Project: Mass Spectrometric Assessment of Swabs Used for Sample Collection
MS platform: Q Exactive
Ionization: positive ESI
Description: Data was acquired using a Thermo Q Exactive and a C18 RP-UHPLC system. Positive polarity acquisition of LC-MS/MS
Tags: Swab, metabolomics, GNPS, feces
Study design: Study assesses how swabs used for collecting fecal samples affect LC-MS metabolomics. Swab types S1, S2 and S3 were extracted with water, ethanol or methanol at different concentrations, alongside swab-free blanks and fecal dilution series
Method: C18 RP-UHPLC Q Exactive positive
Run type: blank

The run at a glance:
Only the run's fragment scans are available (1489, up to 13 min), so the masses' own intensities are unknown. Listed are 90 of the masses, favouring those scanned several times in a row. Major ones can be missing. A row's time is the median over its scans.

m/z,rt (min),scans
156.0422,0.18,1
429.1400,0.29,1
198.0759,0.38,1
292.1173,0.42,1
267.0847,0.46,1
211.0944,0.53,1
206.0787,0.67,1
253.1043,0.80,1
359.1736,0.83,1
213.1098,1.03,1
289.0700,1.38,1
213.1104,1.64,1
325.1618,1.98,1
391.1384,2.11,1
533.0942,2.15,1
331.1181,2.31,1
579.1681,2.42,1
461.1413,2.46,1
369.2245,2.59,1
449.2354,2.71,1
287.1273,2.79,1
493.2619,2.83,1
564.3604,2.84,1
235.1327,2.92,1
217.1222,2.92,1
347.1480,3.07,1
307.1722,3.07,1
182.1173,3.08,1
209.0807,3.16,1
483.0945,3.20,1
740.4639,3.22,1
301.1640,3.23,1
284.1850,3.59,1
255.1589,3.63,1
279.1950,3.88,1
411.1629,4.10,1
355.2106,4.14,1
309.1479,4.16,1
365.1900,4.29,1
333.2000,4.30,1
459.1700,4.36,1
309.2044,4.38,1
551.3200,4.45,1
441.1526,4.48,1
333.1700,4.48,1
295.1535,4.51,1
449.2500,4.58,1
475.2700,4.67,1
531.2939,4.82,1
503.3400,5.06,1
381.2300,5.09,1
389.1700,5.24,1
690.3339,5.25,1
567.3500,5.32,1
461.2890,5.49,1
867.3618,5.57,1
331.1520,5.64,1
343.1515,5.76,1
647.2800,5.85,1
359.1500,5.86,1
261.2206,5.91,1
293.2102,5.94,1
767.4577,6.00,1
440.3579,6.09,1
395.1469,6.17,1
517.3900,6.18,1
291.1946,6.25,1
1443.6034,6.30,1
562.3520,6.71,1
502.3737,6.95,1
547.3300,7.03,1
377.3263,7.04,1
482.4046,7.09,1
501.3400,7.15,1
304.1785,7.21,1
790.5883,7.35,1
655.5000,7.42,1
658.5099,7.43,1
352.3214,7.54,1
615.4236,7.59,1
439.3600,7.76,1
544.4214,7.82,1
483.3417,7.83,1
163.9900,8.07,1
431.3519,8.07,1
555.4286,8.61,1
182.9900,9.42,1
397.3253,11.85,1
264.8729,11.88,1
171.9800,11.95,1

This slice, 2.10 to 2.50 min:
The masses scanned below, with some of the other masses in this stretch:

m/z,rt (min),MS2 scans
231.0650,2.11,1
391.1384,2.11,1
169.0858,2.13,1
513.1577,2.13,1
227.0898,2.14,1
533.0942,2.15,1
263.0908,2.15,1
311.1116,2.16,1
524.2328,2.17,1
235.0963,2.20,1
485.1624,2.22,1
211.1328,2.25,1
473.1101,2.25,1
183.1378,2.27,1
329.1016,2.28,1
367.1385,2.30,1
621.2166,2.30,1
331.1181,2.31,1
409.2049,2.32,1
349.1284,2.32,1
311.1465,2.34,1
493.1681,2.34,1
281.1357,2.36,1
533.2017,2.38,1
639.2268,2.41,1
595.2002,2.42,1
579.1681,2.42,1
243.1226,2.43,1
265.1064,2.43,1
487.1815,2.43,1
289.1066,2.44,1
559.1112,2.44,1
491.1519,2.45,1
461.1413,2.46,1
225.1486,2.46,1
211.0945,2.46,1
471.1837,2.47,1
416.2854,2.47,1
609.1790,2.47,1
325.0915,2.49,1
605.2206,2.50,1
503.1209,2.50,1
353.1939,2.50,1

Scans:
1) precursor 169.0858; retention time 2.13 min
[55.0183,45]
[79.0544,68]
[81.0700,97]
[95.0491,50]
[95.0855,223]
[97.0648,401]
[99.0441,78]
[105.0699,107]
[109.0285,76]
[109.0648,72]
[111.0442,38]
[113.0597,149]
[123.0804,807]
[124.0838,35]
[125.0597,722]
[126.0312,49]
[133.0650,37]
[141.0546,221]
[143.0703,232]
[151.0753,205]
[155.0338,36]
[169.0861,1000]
Composition C9H13O3+; not identified further. Confidence 0.99.
Peaks: 55.0183 = C3H3O+; 79.0544 = C6H7+ (C3H6O3 lost); 81.0700 = C6H9+ (C3H4O3 lost); 95.0491 = C6H7O+ (C3H6O2 lost); 95.0855 = C7H11+ (C2H2O3 lost); 97.0648 = C6H9O+ (C3H4O2 lost); 99.0441 = C5H7O2+ (C4H6O lost); 105.0699 = C8H9+ (CH2O2 + H2O lost); 109.0285 = C6H5O2+ (C3H8O lost); 109.0648 = C7H9O+ (C2H4O2 lost); 111.0442 = C6H7O2+ (C3H6O lost); 113.0597 = C6H9O2+ (C3H4O lost); 123.0804 = C8H11O+ (CH2O2 lost); 125.0597 = C7H9O2+ (C2H4O lost); 133.0650 = C9H9O+ (2 H2O lost); 141.0546 = C7H9O3+ (C2H4 lost); 143.0703 = C7H11O3+ (C2H2 lost); 151.0753 = C9H11O2+ (H2O lost); 169.0861 = C9H13O3+ (precursor)

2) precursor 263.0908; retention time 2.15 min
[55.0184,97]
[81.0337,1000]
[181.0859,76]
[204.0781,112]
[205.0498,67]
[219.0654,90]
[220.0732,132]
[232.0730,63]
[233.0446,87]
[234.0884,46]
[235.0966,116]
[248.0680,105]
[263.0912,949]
Composition C14H15O5+; not identified further. Confidence 0.99.
Peaks: 55.0184 = C3H3O+; 81.0337 = C5H5O+; 181.0859 = C10H13O3+ (C4H2O2 lost); 204.0781 = C12H12O3+•; 205.0498 = C11H9O4+ (C3H6O lost); 219.0654 = C12H11O4+ (C2H4O lost); 220.0732 = C12H12O4+•; 233.0446 = C12H9O5+ (C2H6 lost); 235.0966 = C13H15O4+ (CO lost); 248.0680 = C13H12O5+•; 263.0912 = C14H15O5+ (precursor)

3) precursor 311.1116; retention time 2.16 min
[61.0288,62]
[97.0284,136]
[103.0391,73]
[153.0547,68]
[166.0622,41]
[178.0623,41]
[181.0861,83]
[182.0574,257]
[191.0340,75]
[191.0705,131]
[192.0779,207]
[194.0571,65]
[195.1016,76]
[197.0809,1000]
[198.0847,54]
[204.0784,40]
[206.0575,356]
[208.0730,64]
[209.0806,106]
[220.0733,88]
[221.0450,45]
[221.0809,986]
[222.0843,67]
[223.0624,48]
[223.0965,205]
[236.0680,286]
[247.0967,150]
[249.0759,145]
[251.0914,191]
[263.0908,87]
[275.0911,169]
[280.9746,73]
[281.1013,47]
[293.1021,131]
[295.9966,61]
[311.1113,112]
Composition C15H19O7+; not identified further. Confidence 0.99.
Peaks: 61.0288 = C2H5O2+; 97.0284 = C5H5O2+; 103.0391 = C4H7O3+; 153.0547 = C8H9O3+; 181.0861 = C10H13O3+; 182.0574 = C9H10O4+•; 191.0340 = C10H7O4+; 191.0705 = C11H11O3+; 192.0779 = C11H12O3+•; 195.1016 = C11H15O3+; 197.0809 = C10H13O4+; 206.0575 = C11H10O4+•; 209.0806 = C11H13O4+; 221.0450 = C11H9O5+ (C4H10O2 lost); 221.0809 = C12H13O4+ (C3H6O3 lost); 223.0965 = C12H15O4+ (C3H4O3 lost); 236.0680 = C12H12O5+•; 247.0967 = C14H15O4+ (CH2O2 + H2O lost); 249.0759 = C13H13O5+ (C2H6O2 lost); 251.0914 = C13H15O5+ (C2H4O2 lost); 263.0908 = C14H15O5+ (CH4O2 lost); 275.0911 = C15H15O5+ (2 H2O lost); 281.1013 = C14H17O6+ (CH2O lost); 293.1021 = C15H17O6+ (H2O lost); 311.1113 = C15H19O7+ (precursor)

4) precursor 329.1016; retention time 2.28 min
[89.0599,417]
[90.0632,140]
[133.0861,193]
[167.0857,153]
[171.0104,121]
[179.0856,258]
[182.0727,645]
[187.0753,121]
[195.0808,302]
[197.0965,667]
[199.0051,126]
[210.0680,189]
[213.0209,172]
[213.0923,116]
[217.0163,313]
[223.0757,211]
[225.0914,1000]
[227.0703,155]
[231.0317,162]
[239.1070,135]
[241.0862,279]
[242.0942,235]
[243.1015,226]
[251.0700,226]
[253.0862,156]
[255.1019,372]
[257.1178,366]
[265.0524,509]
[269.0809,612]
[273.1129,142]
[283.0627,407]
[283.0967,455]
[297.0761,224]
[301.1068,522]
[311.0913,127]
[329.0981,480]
Ion C18H17O6+, likely [M+H]+ of C18H16O6; structure open. Confidence 0.93.
Peaks: 89.0599 = C4H9O2+; 167.0857 = C13H11+; 179.0856 = C14H11+; 182.0727 = C13H10O+•; 187.0753 = C12H11O2+; 195.0808 = C14H11O+; 197.0965 = C14H13O+; 210.0680 = C14H10O2+•; 213.0923 = C14H13O2+; 223.0757 = C15H11O2+; 225.0914 = C15H13O2+; 227.0703 = C14H11O3+; 239.1070 = C16H15O2+ (C2H2O4 lost); 241.0862 = C15H13O3+ (C3H4O3 lost); 242.0942 = C15H14O3+•; 243.1015 = C15H15O3+ (C3H2O3 lost); 251.0700 = C16H11O3+ (C2H6O3 lost); 253.0862 = C16H13O3+ (C2H4O3 lost); 255.1019 = C16H15O3+ (C2H2O3 lost); 257.1178 = C16H17O3+ (C2O3 lost); 269.0809 = C16H13O4+ (C2H4O2 lost); 273.1129 = C16H17O4+ (C2O2 lost); 283.0967 = C17H15O4+ (CH2O2 lost); 297.0761 = C17H13O5+ (CH4O lost); 301.1068 = C17H17O5+ (CO lost); 311.0913 = C18H15O5+ (H2O lost)

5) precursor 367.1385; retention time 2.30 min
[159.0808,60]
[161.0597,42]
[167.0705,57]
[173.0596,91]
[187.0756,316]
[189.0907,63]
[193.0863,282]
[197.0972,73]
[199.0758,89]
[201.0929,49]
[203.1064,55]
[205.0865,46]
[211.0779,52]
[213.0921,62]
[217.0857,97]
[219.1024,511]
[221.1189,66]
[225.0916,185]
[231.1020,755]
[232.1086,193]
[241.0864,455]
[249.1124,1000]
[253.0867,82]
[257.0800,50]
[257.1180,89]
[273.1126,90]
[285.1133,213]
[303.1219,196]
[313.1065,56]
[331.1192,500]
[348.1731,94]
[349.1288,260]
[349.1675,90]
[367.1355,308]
Ion C18H23O8+, likely [M+H]+ of C18H22O8; structure open. Confidence 0.78.
Peaks: 159.0808 = C11H11O+; 161.0597 = C10H9O2+; 167.0705 = C9H11O3+; 173.0596 = C11H9O2+; 187.0756 = C12H11O2+; 189.0907 = C12H13O2+; 193.0863 = C11H13O3+; 197.0972 = C14H13O+; 199.0758 = C13H11O2+; 203.1064 = C13H15O2+; 205.0865 = C12H13O3+; 213.0921 = C14H13O2+; 217.0857 = C13H13O3+; 219.1024 = C13H15O3+; 225.0916 = C15H13O2+; 231.1020 = C14H15O3+; 232.1086 = C14H16O3+•; 241.0864 = C15H13O3+; 249.1124 = C14H17O4+; 253.0867 = C16H13O3+; 257.0800 = C15H13O4+; 257.1180 = C16H17O3+; 273.1126 = C16H17O4+ (C2H6O4 lost); 285.1133 = C17H17O4+; 303.1219 = C17H19O5+ (CH2O2 + H2O lost); 313.1065 = C18H17O5+ (3 H2O lost); 331.1192 = C18H19O6+ (2 H2O lost); 349.1288 = C18H21O7+ (H2O lost); 367.1355 = C18H23O8+ (precursor)

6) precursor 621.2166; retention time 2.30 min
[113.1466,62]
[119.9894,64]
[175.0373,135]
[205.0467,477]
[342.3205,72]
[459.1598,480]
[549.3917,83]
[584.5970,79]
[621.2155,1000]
Ranked ion formulas (unconfirmed): C34H39O7P2+, score 0.38.

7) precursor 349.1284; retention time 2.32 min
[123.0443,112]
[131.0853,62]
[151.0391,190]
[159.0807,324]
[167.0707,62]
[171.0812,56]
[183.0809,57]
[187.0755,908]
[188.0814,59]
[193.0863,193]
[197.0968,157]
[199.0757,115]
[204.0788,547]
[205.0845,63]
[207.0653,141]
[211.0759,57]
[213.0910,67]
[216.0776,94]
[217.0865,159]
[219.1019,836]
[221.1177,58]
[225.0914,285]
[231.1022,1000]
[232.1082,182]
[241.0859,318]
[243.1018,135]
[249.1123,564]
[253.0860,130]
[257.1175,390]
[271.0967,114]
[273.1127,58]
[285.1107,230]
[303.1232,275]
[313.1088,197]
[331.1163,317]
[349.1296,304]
Appears at about the same time as scan 5, and together they fit one molecule, C18H22O8, as [M+H]+ there and [M+H-H2O]+ here. That would make the ion C18H21O7+.
Peaks: 123.0443 = C7H7O2+; 131.0853 = C10H11+; 151.0391 = C8H7O3+; 159.0807 = C11H11O+; 167.0707 = C9H11O3+; 171.0812 = C12H11O+; 183.0809 = C13H11O+; 187.0755 = C12H11O2+; 193.0863 = C11H13O3+; 197.0968 = C14H13O+; 199.0757 = C13H11O2+; 204.0788 = C12H12O3+•; 207.0653 = C11H11O4+; 211.0759 = C14H11O2+; 213.0910 = C14H13O2+; 217.0865 = C13H13O3+; 219.1019 = C13H15O3+; 221.1177 = C13H17O3+; 225.0914 = C15H13O2+; 231.1022 = C14H15O3+; 241.0859 = C15H13O3+; 243.1018 = C15H15O3+; 249.1123 = C14H17O4+; 253.0860 = C16H13O3+; 257.1175 = C16H17O3+ (C2H4O4 lost); 271.0967 = C16H15O4+ (C2H6O3 lost); 273.1127 = C16H17O4+ (C2H4O3 lost); 303.1232 = C17H19O5+ (CH2O2 lost); 313.1088 = C18H17O5+ (2 H2O lost); 331.1163 = C18H19O6+ (H2O lost); 349.1296 = C18H21O7+ (precursor)

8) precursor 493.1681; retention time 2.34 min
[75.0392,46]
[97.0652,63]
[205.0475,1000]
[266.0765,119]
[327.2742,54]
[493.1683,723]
Tentative composition C22H30NaO11+. Confidence 0.52.
Peaks: 97.0652 = C6H9O+; 205.0475 = C9H10NaO4+; 266.0765 = C11H15NaO6+•; 493.1683 = C22H30NaO11+ (precursor)

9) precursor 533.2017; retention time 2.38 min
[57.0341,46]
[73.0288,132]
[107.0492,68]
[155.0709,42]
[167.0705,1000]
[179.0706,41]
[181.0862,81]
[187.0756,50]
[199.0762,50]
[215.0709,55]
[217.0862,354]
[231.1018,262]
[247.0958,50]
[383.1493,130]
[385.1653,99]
Composition C27H33O11+; not identified further. Confidence 0.99.
Peaks: 57.0341 = C3H5O+; 73.0288 = C3H5O2+; 107.0492 = C7H7O+; 155.0709 = C8H11O3+; 167.0705 = C9H11O3+; 179.0706 = C10H11O3+; 181.0862 = C10H13O3+; 187.0756 = C12H11O2+; 199.0762 = C13H11O2+; 215.0709 = C13H11O3+; 217.0862 = C13H13O3+; 231.1018 = C14H15O3+; 247.0958 = C14H15O4+; 383.1493 = C22H23O6+; 385.1653 = C22H25O6+

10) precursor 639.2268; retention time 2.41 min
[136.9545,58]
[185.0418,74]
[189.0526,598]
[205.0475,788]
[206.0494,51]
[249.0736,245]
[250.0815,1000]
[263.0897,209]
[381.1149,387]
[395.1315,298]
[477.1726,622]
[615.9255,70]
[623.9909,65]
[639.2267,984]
Ion C28H40NaO15+, likely [M+Na]+ of C28H40O15; structure open. Confidence 0.99. Class: Lignan glycosides.
Peaks: 185.0418 = C6H10NaO5+; 189.0526 = C9H10NaO3+; 205.0475 = C9H10NaO4+; 249.0736 = C11H14NaO5+; 250.0815 = C11H15NaO5+•; 263.0897 = C12H16NaO5+; 381.1149 = C16H22NaO9+; 395.1315 = C17H24NaO9+; 477.1726 = C22H30NaO10+; 639.2267 = C28H40NaO15+ (precursor)
Ranked candidates for C28H40O15 [M+Na]+: COc1cc(CC(O)CO)cc(OC)c1OC(CO)C(O)c1cc(OC)c(OC2OC(CO)C(O)C(O)C2O)c(OC)c1 (in silico) 13%; none of these 87%

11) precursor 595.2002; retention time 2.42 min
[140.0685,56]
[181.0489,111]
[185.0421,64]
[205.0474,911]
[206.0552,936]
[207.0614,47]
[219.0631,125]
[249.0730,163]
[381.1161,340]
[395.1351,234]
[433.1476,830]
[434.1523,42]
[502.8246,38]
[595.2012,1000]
Ion C26H36NaO14+, likely [M+Na]+ of C26H36O14; structure open. Confidence 0.98. Class: Lignan glycosides.
Peaks: 181.0489 = C9H9O4+; 185.0421 = C6H10NaO5+; 205.0474 = C9H10NaO4+; 206.0552 = C9H11NaO4+•; 219.0631 = C10H12NaO4+; 249.0730 = C11H14NaO5+; 381.1161 = C16H22NaO9+; 395.1351 = C19H23O9+; 433.1476 = C20H26NaO9+; 595.2012 = C26H36NaO14+ (precursor)
Ranked candidates for C26H36O14 [M+Na]+: COc1cc(CO)cc(OC)c1OC(CO)C(O)c1cc(OC)c(OC2OC(CO)C(O)C(O)C2O)c(OC)c1 (in silico) 20%; none of these 80%

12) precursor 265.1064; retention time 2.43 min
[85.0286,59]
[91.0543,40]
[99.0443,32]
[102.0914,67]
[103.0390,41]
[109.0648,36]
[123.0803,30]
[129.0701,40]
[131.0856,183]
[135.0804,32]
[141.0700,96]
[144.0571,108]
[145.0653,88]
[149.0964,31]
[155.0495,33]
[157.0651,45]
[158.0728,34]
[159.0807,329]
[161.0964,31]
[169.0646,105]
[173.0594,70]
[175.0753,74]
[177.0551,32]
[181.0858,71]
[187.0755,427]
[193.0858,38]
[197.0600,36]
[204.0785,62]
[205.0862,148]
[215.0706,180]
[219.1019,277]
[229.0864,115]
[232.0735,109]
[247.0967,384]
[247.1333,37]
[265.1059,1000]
Composition C14H17O5+; not identified further. Confidence 0.93.
Peaks: 85.0286 = C4H5O2+; 91.0543 = C7H7+; 99.0443 = C5H7O2+; 103.0390 = C4H7O3+; 109.0648 = C7H9O+; 123.0803 = C8H11O+; 129.0701 = C10H9+; 131.0856 = C10H11+; 135.0804 = C9H11O+; 141.0700 = C11H9+; 144.0571 = C10H8O+•; 145.0653 = C10H9O+; 149.0964 = C10H13O+; 155.0495 = C11H7O+; 157.0651 = C11H9O+; 159.0807 = C11H11O+; 161.0964 = C11H13O+; 169.0646 = C12H9O+; 173.0594 = C11H9O2+ (C3H8O3 lost); 175.0753 = C11H11O2+ (C3H6O3 lost); 177.0551 = C10H9O3+ (C4H8O2 lost); 181.0858 = C10H13O3+ (C4H4O2 lost); 187.0755 = C12H11O2+ (C2H6O3 lost); 193.0858 = C11H13O3+ (C3H4O2 lost); 197.0600 = C13H9O2+; 204.0785 = C12H12O3+•; 205.0862 = C12H13O3+ (C2H4O2 lost); 215.0706 = C13H11O3+; 219.1019 = C13H15O3+ (CH2O2 lost); 229.0864 = C14H13O3+ (2 H2O lost); 232.0735 = C13H12O4+•; 247.0967 = C14H15O4+ (H2O lost); 265.1059 = C14H17O5+ (precursor)

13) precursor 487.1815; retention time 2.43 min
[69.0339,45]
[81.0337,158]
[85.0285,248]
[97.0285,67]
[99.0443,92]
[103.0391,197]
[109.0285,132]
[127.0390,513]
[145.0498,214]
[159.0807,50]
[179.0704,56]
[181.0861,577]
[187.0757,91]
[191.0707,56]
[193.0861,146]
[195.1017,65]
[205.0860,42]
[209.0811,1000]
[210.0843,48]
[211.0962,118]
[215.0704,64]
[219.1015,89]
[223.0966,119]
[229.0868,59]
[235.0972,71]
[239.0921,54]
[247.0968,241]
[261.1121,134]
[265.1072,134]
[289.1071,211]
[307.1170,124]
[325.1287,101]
Composition C22H31O12+; not identified further. Confidence 0.98.
Peaks: 69.0339 = C4H5O+; 81.0337 = C5H5O+; 85.0285 = C4H5O2+; 97.0285 = C5H5O2+; 99.0443 = C5H7O2+; 103.0391 = C4H7O3+; 109.0285 = C6H5O2+; 127.0390 = C6H7O3+; 145.0498 = C6H9O4+; 159.0807 = C11H11O+; 179.0704 = C10H11O3+; 181.0861 = C10H13O3+; 187.0757 = C12H11O2+; 191.0707 = C11H11O3+; 193.0861 = C11H13O3+; 195.1017 = C11H15O3+; 205.0860 = C12H13O3+; 209.0811 = C11H13O4+; 211.0962 = C11H15O4+; 215.0704 = C13H11O3+; 219.1015 = C13H15O3+; 223.0966 = C12H15O4+; 229.0868 = C14H13O3+; 235.0972 = C13H15O4+; 239.0921 = C12H15O5+; 247.0968 = C14H15O4+; 261.1121 = C15H17O4+; 265.1072 = C14H17O5+; 289.1071 = C16H17O5+; 307.1170 = C16H19O6+; 325.1287 = C16H21O7+

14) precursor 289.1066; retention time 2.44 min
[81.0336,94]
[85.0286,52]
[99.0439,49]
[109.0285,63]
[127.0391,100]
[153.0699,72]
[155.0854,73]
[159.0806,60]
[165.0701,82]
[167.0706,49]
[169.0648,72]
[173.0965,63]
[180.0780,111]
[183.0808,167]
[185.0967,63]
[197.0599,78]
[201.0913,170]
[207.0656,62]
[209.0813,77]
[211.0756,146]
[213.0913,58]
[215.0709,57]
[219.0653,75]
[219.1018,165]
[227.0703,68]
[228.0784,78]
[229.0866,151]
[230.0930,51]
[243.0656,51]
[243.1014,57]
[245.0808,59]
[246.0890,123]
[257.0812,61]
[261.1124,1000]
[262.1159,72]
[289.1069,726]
Tentative composition C16H17O5+. Confidence 0.63.
Peaks: 81.0336 = C5H5O+; 85.0286 = C4H5O2+; 99.0439 = C5H7O2+; 109.0285 = C6H5O2+; 127.0391 = C6H7O3+; 153.0699 = C12H9+; 155.0854 = C12H11+; 159.0806 = C11H11O+; 165.0701 = C13H9+; 167.0706 = C9H11O3+; 169.0648 = C12H9O+; 173.0965 = C12H13O+; 180.0780 = C10H12O3+•; 183.0808 = C13H11O+; 185.0967 = C13H13O+; 197.0599 = C13H9O2+ (C3H8O3 lost); 201.0913 = C13H13O2+ (C3H4O3 lost); 207.0656 = C11H11O4+ (C5H6O lost); 209.0813 = C11H13O4+ (C5H4O lost); 211.0756 = C14H11O2+ (C2H6O3 lost); 213.0913 = C14H13O2+ (C2H4O3 lost); 215.0709 = C13H11O3+ (C3H6O2 lost); 219.0653 = C12H11O4+ (C4H6O lost); 219.1018 = C13H15O3+ (C3H2O2 lost); 227.0703 = C14H11O3+ (C2H6O2 lost); 229.0866 = C14H13O3+ (C2H4O2 lost); 243.0656 = C14H11O4+ (C2H6O lost); 243.1014 = C15H15O3+ (CH2O2 lost); 245.0808 = C14H13O4+ (C2H4O lost); 246.0890 = C14H14O4+•; 257.0812 = C15H13O4+ (CH4O lost); 261.1124 = C15H17O4+ (CO lost); 289.1069 = C16H17O5+ (precursor)

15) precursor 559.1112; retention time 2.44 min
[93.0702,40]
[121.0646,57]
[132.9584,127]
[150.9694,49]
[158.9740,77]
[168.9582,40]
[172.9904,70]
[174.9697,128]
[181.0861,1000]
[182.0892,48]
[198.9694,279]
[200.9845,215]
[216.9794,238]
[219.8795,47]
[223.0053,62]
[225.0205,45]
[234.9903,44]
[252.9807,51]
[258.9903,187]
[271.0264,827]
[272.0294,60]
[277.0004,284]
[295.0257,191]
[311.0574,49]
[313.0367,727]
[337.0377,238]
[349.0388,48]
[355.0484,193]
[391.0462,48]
Precursor ion composition C23H27O14S+; no structure assigned.
Peaks: 93.0702 = C7H9+; 121.0646 = C8H9O+; 132.9584 = C3HO4S+; 150.9694 = C3H3O5S+; 158.9740 = C5H3O4S+; 172.9904 = C6H5O4S+; 174.9697 = C5H3O5S+; 181.0861 = C10H13O3+; 200.9845 = C7H5O5S+; 216.9794 = C7H5O6S+; 223.0053 = C10H7O4S+; 234.9903 = C7H7O7S+; 258.9903 = C9H7O7S+; 271.0264 = C11H11O6S+; 277.0004 = C9H9O8S+; 295.0257 = C13H11O6S+; 311.0574 = C14H15O6S+; 313.0367 = C13H13O7S+; 337.0377 = C15H13O7S+; 355.0484 = C15H15O8S+; 391.0462 = C21H11O8+

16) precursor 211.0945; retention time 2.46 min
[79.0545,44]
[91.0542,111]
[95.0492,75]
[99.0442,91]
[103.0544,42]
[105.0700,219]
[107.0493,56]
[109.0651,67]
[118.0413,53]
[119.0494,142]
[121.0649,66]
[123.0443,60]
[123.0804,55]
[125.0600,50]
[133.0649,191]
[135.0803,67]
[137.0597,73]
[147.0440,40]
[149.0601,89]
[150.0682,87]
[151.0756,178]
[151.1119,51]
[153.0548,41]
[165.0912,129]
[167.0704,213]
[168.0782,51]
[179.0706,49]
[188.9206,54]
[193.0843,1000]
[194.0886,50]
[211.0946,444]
Composition C9H16NaO4+; not identified further. May be an in-source fragment. Confidence 0.95.
Peaks: 79.0545 = C6H7+; 91.0542 = C7H7+; 95.0492 = C6H7O+; 99.0442 = C5H7O2+; 103.0544 = C8H7+; 105.0700 = C8H9+; 107.0493 = C7H7O+; 109.0651 = C7H9O+; 119.0494 = C8H7O+; 121.0649 = C8H9O+; 123.0443 = C7H7O2+; 123.0804 = C8H11O+; 125.0600 = C7H9O2+; 133.0649 = C9H9O+; 135.0803 = C9H11O+; 137.0597 = C8H9O2+; 151.0756 = C9H11O2+; 193.0843 = C9H14NaO3+ (H2O lost); 211.0946 = C9H16NaO4+ (precursor)

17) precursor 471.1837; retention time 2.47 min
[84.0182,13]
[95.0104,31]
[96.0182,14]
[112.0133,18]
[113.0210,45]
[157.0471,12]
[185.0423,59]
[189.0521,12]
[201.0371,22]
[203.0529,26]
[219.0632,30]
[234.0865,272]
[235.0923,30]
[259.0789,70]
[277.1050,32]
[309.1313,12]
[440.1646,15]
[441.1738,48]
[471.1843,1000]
Ion C20H32NaO11+, likely [M+Na]+ of C20H32O11; structure open. Confidence 1.00.
Peaks: 95.0104 = C3H4NaO2+; 113.0210 = C3H6NaO3+; 157.0471 = C5H10NaO4+; 185.0423 = C6H10NaO5+; 189.0521 = C9H10NaO3+; 201.0371 = C6H10NaO6+; 203.0529 = C6H12NaO6+; 219.0632 = C10H12NaO4+; 234.0865 = C11H15NaO4+•; 259.0789 = C9H16NaO7+; 277.1050 = C13H18NaO5+; 309.1313 = C14H22NaO6+; 441.1738 = C19H30NaO10+ (CH2O lost); 471.1843 = C20H32NaO11+ (precursor)
Ranked candidates for C20H32O11 [M+Na]+: COc1cc(CCCO)cc(OC)c1OC(CO)COC1OC(CO)C(O)C(O)C1O (in silico) 19%; COc1cc(OC(CO)COC2OC(CO)C(O)C(O)C2O)c(OC)cc1CCCO 13%; none of these 68%

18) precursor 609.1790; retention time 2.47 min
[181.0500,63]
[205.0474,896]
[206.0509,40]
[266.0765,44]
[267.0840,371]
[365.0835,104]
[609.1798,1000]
Ion C26H34NaO15+, likely [M+Na]+ of C26H34O15; structure open. Confidence 0.96. Class: Tannins.
Peaks: 181.0500 = C9H9O4+; 205.0474 = C9H10NaO4+; 267.0840 = C11H16NaO6+; 365.0835 = C15H18NaO9+; 609.1798 = C26H34NaO15+ (precursor)
Ranked candidates for C26H34O15 [M+Na]+: COc1cc(C(=O)OCC2OC(OC(CO)C(O)c3cc(OC)c(O)c(OC)c3)C(O)C(O)C2O)cc(OC)c1O 31%; COc1cc(C(=O)OCC2OC(Oc3c(OC)cc(C(O)C(O)CO)cc3OC)C(O)C(O)C2O)cc(OC)c1O (in silico) 11%; none of these 58%

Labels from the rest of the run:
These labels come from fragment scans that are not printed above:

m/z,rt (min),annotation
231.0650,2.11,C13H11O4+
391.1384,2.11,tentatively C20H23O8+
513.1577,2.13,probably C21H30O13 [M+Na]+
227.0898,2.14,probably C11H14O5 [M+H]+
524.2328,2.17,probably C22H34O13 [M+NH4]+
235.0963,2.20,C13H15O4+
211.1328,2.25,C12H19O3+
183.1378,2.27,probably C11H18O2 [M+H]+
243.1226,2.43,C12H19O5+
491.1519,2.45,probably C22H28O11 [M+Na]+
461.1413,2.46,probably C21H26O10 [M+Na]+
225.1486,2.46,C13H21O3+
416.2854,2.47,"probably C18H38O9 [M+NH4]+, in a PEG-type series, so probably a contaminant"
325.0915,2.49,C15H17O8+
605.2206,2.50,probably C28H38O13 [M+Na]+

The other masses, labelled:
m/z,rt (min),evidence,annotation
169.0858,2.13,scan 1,C9H13O3+
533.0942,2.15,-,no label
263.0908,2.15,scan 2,C14H15O5+
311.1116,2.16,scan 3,C15H19O7+
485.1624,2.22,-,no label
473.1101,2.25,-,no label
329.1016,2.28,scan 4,probably C18H16O6 [M+H]+
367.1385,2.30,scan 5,probably C18H22O8 [M+H]+
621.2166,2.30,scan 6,no label
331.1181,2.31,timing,probably [M+H-2H2O]+ of the molecule that gives 367.1385 (C18H22O8)
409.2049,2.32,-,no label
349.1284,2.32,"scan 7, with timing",probably [M+H-H2O]+ of the molecule that gives 367.1385 (C18H22O8)
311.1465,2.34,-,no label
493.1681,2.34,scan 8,tentatively C22H30NaO11+
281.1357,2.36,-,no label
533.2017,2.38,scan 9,C27H33O11+
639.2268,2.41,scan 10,probably C28H40O15 [M+Na]+
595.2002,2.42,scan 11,probably C26H36O14 [M+Na]+
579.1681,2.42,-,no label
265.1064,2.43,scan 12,C14H17O5+
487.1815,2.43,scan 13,C22H31O12+
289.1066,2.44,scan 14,tentatively C16H17O5+
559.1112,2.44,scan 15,C23H27O14S+
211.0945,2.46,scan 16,probably C9H16NaO4+
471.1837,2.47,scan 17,probably C20H32O11 [M+Na]+
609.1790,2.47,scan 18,probably C26H34O15 [M+Na]+
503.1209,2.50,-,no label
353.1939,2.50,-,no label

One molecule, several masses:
- At 2.30 min, 3 masses probably come from one molecule, C18H22O8: 367.1385 [M+H]+, 349.1284 [M+H-H2O]+ and 331.1181 [M+H-2H2O]+.